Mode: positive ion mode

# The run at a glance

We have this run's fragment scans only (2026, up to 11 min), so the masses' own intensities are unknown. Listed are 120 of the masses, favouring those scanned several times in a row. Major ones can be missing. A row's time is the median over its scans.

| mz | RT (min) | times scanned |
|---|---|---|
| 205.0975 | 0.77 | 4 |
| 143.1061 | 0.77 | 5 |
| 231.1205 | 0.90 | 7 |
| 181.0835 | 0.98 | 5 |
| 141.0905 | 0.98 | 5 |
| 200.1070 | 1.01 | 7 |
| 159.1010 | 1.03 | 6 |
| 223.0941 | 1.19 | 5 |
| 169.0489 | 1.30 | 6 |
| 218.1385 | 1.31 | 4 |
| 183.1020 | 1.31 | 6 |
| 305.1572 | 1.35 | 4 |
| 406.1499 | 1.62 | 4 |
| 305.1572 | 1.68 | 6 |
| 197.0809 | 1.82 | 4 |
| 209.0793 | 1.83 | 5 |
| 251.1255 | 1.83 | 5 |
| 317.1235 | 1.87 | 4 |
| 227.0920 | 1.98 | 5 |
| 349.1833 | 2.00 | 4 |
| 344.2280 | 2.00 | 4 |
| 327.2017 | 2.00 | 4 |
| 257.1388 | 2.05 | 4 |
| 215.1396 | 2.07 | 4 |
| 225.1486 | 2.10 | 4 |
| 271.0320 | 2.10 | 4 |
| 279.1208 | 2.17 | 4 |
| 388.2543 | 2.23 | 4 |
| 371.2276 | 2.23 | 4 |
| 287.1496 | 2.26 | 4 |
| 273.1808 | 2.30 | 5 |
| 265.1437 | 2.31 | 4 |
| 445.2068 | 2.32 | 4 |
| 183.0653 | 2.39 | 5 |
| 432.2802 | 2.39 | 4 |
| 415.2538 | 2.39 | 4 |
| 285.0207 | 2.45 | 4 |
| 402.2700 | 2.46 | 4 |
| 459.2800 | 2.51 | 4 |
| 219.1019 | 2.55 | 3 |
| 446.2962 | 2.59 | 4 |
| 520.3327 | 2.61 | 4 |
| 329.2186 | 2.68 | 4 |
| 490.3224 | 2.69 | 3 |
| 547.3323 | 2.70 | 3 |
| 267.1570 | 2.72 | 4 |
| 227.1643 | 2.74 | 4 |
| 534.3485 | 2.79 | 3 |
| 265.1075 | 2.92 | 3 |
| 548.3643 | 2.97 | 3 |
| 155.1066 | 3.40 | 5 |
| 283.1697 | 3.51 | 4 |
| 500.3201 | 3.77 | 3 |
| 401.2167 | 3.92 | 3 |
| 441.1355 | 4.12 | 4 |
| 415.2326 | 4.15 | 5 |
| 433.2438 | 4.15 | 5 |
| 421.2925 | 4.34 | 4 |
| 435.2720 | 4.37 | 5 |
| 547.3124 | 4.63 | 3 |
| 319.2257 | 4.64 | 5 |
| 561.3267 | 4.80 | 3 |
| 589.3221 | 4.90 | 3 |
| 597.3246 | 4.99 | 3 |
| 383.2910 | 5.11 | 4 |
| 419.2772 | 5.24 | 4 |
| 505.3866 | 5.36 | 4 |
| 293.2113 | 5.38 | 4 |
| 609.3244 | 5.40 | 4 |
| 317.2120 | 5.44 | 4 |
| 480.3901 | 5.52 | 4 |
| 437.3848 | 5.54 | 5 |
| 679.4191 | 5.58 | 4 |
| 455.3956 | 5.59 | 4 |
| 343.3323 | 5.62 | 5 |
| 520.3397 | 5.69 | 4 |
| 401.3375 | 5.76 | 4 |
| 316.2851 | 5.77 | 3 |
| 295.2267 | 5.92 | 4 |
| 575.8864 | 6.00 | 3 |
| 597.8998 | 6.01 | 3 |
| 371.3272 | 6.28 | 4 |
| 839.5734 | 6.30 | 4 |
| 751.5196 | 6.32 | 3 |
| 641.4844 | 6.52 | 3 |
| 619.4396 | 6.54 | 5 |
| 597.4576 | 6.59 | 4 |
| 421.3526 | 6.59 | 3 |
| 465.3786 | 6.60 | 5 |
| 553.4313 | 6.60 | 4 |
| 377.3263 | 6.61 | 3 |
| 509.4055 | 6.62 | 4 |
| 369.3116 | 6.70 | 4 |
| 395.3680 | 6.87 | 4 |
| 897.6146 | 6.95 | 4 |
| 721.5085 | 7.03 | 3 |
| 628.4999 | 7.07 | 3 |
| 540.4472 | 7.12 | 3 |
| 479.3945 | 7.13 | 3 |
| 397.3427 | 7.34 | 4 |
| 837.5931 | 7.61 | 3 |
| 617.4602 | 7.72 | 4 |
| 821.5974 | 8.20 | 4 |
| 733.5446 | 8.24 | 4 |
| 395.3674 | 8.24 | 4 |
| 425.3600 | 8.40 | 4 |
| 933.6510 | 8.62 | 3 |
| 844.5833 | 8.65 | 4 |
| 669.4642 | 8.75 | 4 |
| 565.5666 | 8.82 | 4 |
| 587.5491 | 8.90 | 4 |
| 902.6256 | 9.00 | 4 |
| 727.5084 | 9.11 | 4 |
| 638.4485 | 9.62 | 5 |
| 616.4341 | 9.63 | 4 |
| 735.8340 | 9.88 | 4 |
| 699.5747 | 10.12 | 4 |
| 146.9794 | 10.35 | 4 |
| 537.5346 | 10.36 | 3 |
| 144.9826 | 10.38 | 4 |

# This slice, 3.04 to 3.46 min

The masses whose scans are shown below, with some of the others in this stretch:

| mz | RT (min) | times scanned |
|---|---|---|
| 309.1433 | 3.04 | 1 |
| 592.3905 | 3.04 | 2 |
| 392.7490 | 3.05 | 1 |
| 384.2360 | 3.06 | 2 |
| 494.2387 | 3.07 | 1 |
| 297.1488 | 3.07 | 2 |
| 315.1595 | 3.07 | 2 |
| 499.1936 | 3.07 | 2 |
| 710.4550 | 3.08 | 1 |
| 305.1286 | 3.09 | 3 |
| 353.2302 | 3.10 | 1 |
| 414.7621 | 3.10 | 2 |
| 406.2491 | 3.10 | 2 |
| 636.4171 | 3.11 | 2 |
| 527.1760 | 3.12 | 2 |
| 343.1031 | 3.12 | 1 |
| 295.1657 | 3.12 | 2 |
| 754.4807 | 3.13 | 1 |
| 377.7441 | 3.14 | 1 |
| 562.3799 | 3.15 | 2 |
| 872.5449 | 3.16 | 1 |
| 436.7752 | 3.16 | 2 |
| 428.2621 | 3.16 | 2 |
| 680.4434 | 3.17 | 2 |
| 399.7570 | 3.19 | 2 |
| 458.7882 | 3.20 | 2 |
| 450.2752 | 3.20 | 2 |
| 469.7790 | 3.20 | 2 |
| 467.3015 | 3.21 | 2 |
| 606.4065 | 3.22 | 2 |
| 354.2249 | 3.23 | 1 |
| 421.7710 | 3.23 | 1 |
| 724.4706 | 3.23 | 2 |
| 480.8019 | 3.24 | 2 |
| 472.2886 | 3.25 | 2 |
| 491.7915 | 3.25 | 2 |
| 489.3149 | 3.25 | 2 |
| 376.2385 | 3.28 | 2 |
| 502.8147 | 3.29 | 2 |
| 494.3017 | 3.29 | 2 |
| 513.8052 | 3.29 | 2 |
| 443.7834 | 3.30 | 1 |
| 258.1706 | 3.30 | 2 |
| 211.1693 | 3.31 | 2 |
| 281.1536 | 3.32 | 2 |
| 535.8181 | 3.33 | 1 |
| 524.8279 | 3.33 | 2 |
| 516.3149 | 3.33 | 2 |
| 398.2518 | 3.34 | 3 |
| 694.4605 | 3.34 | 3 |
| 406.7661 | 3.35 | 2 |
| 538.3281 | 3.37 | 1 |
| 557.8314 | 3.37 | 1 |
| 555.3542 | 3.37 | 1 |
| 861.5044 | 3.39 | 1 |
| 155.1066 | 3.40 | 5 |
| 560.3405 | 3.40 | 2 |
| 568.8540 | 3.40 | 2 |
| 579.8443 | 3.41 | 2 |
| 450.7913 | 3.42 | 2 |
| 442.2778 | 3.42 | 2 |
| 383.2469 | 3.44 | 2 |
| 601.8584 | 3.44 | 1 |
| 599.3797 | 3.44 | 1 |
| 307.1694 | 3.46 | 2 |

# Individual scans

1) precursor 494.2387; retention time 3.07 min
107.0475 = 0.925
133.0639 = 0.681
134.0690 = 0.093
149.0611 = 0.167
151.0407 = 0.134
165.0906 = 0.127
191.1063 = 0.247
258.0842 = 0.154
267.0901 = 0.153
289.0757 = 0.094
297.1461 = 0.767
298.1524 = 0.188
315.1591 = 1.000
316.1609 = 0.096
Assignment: Ion formula C25H36NO9+; adduct and structure open. This scan alone may not settle the call.

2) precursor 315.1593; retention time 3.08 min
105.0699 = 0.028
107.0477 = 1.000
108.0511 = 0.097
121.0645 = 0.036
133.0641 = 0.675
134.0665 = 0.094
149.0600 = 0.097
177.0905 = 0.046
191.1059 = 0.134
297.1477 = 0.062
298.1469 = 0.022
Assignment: [M+H]+ of C19H22O4; best candidate, uncertain: Platyphyllonol, O=C(CCc1ccc(O)cc1)CC(O)CCc1ccc(O)cc1.

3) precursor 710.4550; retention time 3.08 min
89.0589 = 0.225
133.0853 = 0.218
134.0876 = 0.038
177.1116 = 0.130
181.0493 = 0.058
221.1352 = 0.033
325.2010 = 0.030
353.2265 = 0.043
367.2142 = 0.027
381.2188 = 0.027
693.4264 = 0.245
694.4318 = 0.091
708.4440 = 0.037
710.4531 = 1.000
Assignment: [M+NH4]+ of C31H64O16; best candidate, uncertain: COCCOCCOCCOCCOCCOCCOCCOCCOCCOCCOCCOCCOCCOCCOCCO. This scan alone may not settle the call.
Possible structures for C31H64O16 [M+NH4]+ (probability): COCCOCCOCCOCCOCCOCCOCCOCCOCCOCCOCCOCCOCCOCCOCCO, p=0.62; not listed, p=0.38
Annotated peaks: 89.0589 C4H9O2+; 133.0853 C6H13O3+; 181.0493 C9H9O4+; 325.2010 C18H29O5+; 353.2265 C27H29+; 367.2142 C23H29NO3+•; 693.4264 C31H65O16+; 710.4531 C31H68NO16+ precursor

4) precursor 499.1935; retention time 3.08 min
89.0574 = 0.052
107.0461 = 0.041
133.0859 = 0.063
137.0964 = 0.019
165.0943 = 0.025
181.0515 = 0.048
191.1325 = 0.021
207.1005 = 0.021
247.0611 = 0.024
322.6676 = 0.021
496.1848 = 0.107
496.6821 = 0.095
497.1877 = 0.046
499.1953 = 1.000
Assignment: Tentative composition C25H32NaO9+. This scan alone may not settle the call.

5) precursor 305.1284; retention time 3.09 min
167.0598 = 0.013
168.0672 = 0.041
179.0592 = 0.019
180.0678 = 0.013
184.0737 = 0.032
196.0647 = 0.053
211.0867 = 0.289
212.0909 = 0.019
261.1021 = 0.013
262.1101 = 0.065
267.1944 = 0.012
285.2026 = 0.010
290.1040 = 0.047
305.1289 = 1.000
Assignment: [M+H]+ of C19H16N2O2; best candidate, uncertain: Ceceline, COc1ccc2[nH]c3c(Cc4ccc(O)cc4)nccc3c2c1.
Possible structures for C19H16N2O2 [M+H]+ (probability): Ceceline, COc1ccc2[nH]c3c(Cc4ccc(O)cc4)nccc3c2c1, p=0.64; not listed, p=0.36
Annotated peaks: 167.0598 C11H7N2+; 168.0672 C11H8N2+•; 179.0592 C12H7N2+; 211.0867 C13H11N2O+; 261.1021 C17H13N2O+; 262.1101 C17H14N2O+•; 290.1040 C18H14N2O2+•; 305.1289 C19H17N2O2+ precursor

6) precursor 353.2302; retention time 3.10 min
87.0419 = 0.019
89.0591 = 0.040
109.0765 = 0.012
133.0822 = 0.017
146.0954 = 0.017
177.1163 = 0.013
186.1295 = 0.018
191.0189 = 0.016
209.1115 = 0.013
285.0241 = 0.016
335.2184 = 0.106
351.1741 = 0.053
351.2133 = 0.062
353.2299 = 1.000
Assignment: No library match. No formula scored well. Precursor loses H2O to 335.2184. Small ions: 89.0591 C4H9O2+. Often a marker: 89.0591 (polyethylene glycol unit); isomers are possible.

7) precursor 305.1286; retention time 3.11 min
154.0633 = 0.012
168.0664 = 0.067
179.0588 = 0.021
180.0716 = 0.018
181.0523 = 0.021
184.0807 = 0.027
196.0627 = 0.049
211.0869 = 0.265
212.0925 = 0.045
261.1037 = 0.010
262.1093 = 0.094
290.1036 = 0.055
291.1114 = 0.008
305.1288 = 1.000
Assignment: Likely formula C19H16N2O2 ([M+H]+, ion C19H17N2O2+). This scan alone may not settle the call.
Possible structures for C19H16N2O2 [M+H]+ (probability): Ceceline, COc1ccc2[nH]c3c(Cc4ccc(O)cc4)nccc3c2c1, p=0.31; COc1cc2c([nH]c3ccccc32)c(Cc2ccc(O)cc2)n1 (in silico), p=0.03; not listed, p=0.66
Annotated peaks: 196.0627 C12H8N2O+•; 211.0869 C13H11N2O+; 262.1093 C17H14N2O+•; 290.1036 C18H14N2O2+•; 305.1288 C19H17N2O2+ precursor

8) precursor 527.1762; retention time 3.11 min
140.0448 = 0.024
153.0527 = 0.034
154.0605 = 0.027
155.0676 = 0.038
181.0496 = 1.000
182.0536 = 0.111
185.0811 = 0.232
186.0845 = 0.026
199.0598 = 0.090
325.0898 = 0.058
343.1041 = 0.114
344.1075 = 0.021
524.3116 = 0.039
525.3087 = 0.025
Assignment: Ion formula C24H31O13+; adduct and structure open. This scan alone may not settle the call.
Possible structures for C24H30O13 [M+H]+ (probability): COc1cc(C(=O)OCC2OC(Oc3cc(OC)c(OC)c(OC)c3)C(O)C(O)C2O)cc(OC)c1O, p=0.17; not listed, p=0.83
Annotated peaks: 181.0496 C9H9O4+; 185.0811 C9H13O4+; 199.0598 C9H11O5+

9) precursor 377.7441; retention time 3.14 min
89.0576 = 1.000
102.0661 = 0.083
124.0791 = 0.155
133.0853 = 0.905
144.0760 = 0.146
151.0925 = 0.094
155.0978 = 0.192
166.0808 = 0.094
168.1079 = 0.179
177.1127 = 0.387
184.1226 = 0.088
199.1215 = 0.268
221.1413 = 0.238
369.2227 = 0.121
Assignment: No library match. No formula scored well. Small ions: 144.0760 C5H10N3O2+, 102.0661 C3H8N3O+.

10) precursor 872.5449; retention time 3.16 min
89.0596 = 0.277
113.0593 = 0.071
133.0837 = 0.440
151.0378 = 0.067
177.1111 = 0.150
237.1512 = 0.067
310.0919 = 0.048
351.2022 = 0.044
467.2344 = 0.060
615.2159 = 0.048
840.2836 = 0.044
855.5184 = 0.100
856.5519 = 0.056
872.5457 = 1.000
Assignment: Tentative composition C38H82NO20+. This scan alone may not settle the call.
Annotated peaks: 89.0596 C4H9O2+; 113.0593 C6H9O2+; 151.0378 C8H7O3+; 237.1512 C17H19N+•; 310.0919 C14H16NO7+; 351.2022 C19H29NO5+•; 872.5457 C38H82NO20+ precursor

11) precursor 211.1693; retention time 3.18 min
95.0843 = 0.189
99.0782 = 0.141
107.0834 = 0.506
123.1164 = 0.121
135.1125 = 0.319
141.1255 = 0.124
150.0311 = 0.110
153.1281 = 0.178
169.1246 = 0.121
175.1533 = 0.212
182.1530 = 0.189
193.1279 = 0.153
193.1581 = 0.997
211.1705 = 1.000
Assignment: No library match. No formula scored well. Precursor loses H2O to 193.1581. Small ions: 123.1164 C9H15+.

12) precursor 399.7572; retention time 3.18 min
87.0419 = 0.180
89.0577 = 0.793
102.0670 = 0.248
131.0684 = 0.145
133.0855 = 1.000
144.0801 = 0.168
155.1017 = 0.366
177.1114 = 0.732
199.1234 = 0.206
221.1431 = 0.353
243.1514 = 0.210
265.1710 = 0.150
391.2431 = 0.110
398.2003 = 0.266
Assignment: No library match. No formula scored well. Small ions: 144.0801 C10H10N+, 133.0855 C6H13O3+. Often a marker: 133.0855 (polyethylene glycol unit); isomers are possible.

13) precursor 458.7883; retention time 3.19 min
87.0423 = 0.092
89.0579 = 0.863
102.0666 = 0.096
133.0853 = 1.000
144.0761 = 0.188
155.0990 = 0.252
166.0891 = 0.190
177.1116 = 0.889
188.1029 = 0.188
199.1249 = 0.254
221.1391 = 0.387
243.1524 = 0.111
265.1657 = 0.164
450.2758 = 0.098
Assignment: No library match. No formula scored well. Small ions: 144.0761 C5H10N3O2+, 133.0853 C6H13O3+. Often a marker: 133.0853 (polyethylene glycol unit); isomers are possible.

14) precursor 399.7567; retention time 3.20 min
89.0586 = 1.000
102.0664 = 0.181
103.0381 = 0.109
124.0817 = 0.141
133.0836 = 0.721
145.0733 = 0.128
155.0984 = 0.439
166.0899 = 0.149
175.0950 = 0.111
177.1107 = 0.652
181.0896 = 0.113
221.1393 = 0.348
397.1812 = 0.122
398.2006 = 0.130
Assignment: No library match. No formula scored well. Small ions: 102.0664 C3H8N3O+.

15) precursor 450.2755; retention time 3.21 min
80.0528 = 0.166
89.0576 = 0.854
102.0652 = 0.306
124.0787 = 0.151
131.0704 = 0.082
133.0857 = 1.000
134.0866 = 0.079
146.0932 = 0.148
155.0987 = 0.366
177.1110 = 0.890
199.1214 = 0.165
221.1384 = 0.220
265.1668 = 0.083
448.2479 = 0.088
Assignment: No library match. No formula scored well. Small ions: 133.0857 C6H13O3+, 131.0704 C6H11O3+. Often a marker: 133.0857 (polyethylene glycol unit); isomers are possible.

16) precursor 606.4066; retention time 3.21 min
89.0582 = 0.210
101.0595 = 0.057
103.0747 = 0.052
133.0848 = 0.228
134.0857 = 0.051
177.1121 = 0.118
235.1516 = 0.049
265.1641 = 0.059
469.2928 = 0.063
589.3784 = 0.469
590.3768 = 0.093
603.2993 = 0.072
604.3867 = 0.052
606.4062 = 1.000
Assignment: Tentative composition C27H60NO13+.
Possible structures for C27H56O13 [M+NH4]+ (probability): CCCOCCOCCOCCOCCOCCOCCOCCOCCOCCOCCOCCOCCO, p=0.14; CC(C)OCCOCCOCCOCCOCCOCCOCCOCCOCCOCCOCCOCCO, p=0.04; not listed, p=0.82
Annotated peaks: 101.0595 C5H9O2+; 103.0747 C5H11O2+; 133.0848 C6H13O3+; 265.1641 C12H25O6+; 589.3784 C27H57O13+; 606.4062 C27H60NO13+ precursor

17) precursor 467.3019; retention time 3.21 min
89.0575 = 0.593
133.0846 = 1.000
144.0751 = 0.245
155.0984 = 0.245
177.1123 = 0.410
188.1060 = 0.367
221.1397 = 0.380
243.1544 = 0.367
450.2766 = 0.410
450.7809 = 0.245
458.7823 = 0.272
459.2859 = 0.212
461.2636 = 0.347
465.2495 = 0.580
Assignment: Tentative composition C27H39N4O3+.

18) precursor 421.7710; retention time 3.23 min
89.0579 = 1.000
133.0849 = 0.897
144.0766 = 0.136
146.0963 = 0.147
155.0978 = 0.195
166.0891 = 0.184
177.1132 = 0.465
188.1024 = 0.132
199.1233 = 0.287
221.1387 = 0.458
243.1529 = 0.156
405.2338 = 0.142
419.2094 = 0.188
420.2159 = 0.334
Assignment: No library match. No formula scored well. Small ions: 146.0963 C10H12N+, 144.0766 C5H10N3O2+.

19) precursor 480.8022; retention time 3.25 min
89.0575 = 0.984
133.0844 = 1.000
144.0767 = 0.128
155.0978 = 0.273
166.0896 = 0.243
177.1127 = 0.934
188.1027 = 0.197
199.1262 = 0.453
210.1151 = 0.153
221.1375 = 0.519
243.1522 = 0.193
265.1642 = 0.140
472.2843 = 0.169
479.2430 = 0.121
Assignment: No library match. No formula scored well. Small ions: 144.0767 C5H10N3O2+.

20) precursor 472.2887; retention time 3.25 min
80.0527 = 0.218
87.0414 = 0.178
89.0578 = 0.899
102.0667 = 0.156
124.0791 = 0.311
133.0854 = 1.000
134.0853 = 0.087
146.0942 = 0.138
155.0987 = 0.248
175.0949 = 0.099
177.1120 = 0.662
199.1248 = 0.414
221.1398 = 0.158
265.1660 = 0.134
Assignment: Tentative composition C24H42NO8+. This scan alone may not settle the call. Some main peaks are unassigned, so the spectrum may be mixed.

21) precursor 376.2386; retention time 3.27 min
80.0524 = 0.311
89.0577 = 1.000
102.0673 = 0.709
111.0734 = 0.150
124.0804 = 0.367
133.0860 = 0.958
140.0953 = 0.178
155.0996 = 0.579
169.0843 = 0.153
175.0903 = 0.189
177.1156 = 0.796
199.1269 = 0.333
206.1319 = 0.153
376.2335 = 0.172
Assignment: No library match. No formula scored well. Small ions: 133.0860 C6H13O3+. Often a marker: 133.0860 (polyethylene glycol unit); isomers are possible.

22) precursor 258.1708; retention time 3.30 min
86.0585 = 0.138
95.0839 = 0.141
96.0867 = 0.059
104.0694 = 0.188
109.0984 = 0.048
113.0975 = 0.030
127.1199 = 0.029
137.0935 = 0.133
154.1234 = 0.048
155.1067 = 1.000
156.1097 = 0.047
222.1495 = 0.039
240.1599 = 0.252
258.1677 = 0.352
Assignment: Likely formula C13H23NO4 ([M+H]+, ion C13H24NO4+). This scan alone may not settle the call.
Annotated peaks: 155.1067 C9H15O2+; 240.1599 C13H22NO3+; 258.1677 C13H24NO4+ precursor

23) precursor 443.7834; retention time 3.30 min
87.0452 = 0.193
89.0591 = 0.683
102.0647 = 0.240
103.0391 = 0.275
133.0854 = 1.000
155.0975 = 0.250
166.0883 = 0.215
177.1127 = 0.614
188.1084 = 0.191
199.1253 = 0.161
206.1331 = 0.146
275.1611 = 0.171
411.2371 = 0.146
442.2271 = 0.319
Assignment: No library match. No formula scored well. Small ions: 133.0854 C6H13O3+, 103.0391 C4H7O3+, 89.0591 C4H9O2+. Often a marker: 133.0854 (polyethylene glycol unit), 89.0591 (polyethylene glycol unit); isomers are possible.

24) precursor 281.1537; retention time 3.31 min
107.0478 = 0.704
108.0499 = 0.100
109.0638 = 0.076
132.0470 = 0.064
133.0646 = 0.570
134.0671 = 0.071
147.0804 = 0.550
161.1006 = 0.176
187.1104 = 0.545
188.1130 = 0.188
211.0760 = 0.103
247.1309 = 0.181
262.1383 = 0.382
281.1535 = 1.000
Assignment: Ion formula C19H21O2+; adduct and structure open.

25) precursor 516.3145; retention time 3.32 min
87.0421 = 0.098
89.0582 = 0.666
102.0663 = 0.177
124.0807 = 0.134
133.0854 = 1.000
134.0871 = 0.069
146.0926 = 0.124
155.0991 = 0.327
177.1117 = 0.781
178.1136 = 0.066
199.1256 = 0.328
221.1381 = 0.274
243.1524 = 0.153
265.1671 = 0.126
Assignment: Tentative composition C26H46NO9+. This scan alone may not settle the call.
Annotated peaks: 133.0854 C6H13O3+; 221.1381 C10H21O5+; 265.1671 C15H23NO3+•

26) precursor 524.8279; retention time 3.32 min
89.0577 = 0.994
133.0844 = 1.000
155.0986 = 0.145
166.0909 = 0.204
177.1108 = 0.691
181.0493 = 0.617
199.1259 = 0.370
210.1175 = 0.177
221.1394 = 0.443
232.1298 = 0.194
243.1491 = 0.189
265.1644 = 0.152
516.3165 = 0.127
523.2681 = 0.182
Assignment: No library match. No formula scored well.

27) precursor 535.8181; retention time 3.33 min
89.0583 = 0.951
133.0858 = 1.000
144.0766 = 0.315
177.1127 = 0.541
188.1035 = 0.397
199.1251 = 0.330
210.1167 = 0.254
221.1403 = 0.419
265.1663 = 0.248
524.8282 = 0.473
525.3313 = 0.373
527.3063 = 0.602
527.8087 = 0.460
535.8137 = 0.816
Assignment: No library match. No formula scored well. Small ions: 144.0766 C5H10N3O2+, 133.0858 C6H13O3+. Often a marker: 133.0858 (polyethylene glycol unit); isomers are possible.

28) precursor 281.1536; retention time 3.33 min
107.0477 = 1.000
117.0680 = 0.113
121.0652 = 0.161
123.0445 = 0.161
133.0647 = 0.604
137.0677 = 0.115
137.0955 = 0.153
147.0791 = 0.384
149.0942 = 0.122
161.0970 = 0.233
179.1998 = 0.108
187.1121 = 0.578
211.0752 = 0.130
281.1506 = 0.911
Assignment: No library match. No formula scored well. Small ions: 137.0955 C9H13O+, 121.0652 C8H9O+.

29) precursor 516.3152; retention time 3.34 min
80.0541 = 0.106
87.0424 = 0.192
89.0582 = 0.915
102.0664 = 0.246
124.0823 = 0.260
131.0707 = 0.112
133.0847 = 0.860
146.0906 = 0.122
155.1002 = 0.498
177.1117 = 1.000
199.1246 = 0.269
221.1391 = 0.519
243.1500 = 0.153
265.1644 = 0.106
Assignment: Tentative composition C26H46NO9+. This scan alone may not settle the call.

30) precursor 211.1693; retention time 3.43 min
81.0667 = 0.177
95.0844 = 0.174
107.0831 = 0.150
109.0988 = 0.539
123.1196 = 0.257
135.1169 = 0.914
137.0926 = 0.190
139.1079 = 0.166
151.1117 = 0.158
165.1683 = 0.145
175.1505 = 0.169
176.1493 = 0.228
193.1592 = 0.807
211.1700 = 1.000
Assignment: Ion formula C13H23O2+; adduct and structure open. This scan alone may not settle the call.

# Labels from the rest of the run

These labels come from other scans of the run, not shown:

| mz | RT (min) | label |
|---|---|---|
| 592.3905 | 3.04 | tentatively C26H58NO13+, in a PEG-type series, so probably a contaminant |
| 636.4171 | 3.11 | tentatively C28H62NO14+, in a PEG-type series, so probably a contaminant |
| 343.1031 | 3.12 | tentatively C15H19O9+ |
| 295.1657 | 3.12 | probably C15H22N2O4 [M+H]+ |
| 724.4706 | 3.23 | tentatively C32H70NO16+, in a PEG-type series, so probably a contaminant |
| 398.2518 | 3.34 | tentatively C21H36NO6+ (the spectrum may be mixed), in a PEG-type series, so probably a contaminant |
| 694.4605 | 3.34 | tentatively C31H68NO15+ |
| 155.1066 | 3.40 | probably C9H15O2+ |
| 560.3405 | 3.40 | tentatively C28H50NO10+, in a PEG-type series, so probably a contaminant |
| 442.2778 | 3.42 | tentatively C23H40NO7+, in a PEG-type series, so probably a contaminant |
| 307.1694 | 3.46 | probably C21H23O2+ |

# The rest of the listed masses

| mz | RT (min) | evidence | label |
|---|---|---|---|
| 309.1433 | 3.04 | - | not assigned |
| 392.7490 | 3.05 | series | probably an ethoxylated polymer, one of a series with steps of C2H4O |
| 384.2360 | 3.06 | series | probably an ethoxylated polymer, one of a series with steps of C2H4O |
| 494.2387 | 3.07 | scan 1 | probably C25H36NO9+ |
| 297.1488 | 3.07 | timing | probably [M+H-H2O]+ of the molecule that gives 315.1595 (tentatively Platyphyllonol) |
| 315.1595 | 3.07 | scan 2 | tentatively Platyphyllonol, C19H22O4 [M+H]+ |
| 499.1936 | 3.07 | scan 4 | tentatively C25H32NaO9+ |
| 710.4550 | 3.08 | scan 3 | tentatively COCCOCCOCCOCCOCCOCCOCCOCCOCCOCCOCCOCCOCCOCCOCCO, C31H64O16 [M+NH4]+, usually a lab contaminant |
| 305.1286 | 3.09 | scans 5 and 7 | tentatively Ceceline, C19H16N2O2 [M+H]+ |
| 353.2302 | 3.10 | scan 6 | not assigned |
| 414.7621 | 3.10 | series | probably an ethoxylated polymer, one of a series with steps of C2H4O |
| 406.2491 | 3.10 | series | probably an ethoxylated polymer, one of a series with steps of C2H4O |
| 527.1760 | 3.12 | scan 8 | probably C24H31O13+ |
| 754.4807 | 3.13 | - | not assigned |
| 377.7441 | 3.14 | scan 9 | not assigned |
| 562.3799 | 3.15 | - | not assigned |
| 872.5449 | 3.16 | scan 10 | tentatively C38H82NO20+ |
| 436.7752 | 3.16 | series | probably an ethoxylated polymer, one of a series with steps of C2H4O |
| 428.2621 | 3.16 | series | probably an ethoxylated polymer, one of a series with steps of C2H4O |
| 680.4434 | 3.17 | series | probably an ethoxylated polymer, one of a series with steps of C2H4O |
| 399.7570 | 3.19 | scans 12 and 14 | not assigned |
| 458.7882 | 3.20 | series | probably an ethoxylated polymer, one of a series with steps of C2H4O |
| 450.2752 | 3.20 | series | probably an ethoxylated polymer, one of a series with steps of C2H4O |
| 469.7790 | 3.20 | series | probably an ethoxylated polymer, one of a series with steps of C2H4O |
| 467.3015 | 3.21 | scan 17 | tentatively C27H39N4O3+ |
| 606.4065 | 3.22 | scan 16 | tentatively C27H60NO13+ |
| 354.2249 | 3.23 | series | probably an ethoxylated polymer, one of a series with steps of C2H4O |
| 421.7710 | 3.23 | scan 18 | not assigned |
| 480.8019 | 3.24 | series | probably an ethoxylated polymer, one of a series with steps of C2H4O |
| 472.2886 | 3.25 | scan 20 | tentatively C24H42NO8+ (the spectrum may be mixed), in a PEG-type series, so probably a contaminant |
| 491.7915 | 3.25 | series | probably an ethoxylated polymer, one of a series with steps of C2H4O |
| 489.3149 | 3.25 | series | probably an ethoxylated polymer, one of a series with steps of C2H4O |
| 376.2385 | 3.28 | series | probably an ethoxylated polymer, one of a series with steps of C2H4O |
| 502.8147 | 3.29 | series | probably an ethoxylated polymer, one of a series with steps of C2H4O |
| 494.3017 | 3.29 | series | probably an ethoxylated polymer, one of a series with steps of C2H4O |
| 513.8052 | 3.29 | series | probably an ethoxylated polymer, one of a series with steps of C2H4O |
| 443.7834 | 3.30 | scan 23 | not assigned |
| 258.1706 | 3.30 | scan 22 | probably C13H23NO4 [M+H]+ |
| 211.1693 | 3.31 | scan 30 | probably C13H23O2+ |
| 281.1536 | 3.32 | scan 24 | probably C19H21O2+ |
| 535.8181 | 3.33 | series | probably an ethoxylated polymer, one of a series with steps of C2H4O |
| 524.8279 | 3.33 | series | probably an ethoxylated polymer, one of a series with steps of C2H4O |
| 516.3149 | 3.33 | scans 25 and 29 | tentatively C26H46NO9+, in a PEG-type series, so probably a contaminant |
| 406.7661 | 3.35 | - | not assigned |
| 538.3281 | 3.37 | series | probably an ethoxylated polymer, one of a series with steps of C2H4O |
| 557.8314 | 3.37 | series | probably an ethoxylated polymer, one of a series with steps of C2H4O |
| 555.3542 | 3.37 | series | probably an ethoxylated polymer, one of a series with steps of C2H4O |
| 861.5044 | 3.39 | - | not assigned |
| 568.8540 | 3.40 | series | probably an ethoxylated polymer, one of a series with steps of C2H4O |
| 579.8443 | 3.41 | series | probably an ethoxylated polymer, one of a series with steps of C2H4O |
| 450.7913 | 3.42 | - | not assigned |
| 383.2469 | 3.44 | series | probably an ethoxylated polymer, one of a series with steps of C2H4O |
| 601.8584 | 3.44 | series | probably an ethoxylated polymer, one of a series with steps of C2H4O |
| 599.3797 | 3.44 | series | probably an ethoxylated polymer, one of a series with steps of C2H4O |

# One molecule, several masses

- At 3.07 min, 2 masses probably come from one molecule, tentatively Platyphyllonol (C19H22O4): 315.1595 [M+H]+ and 297.1488 [M+H-H2O]+.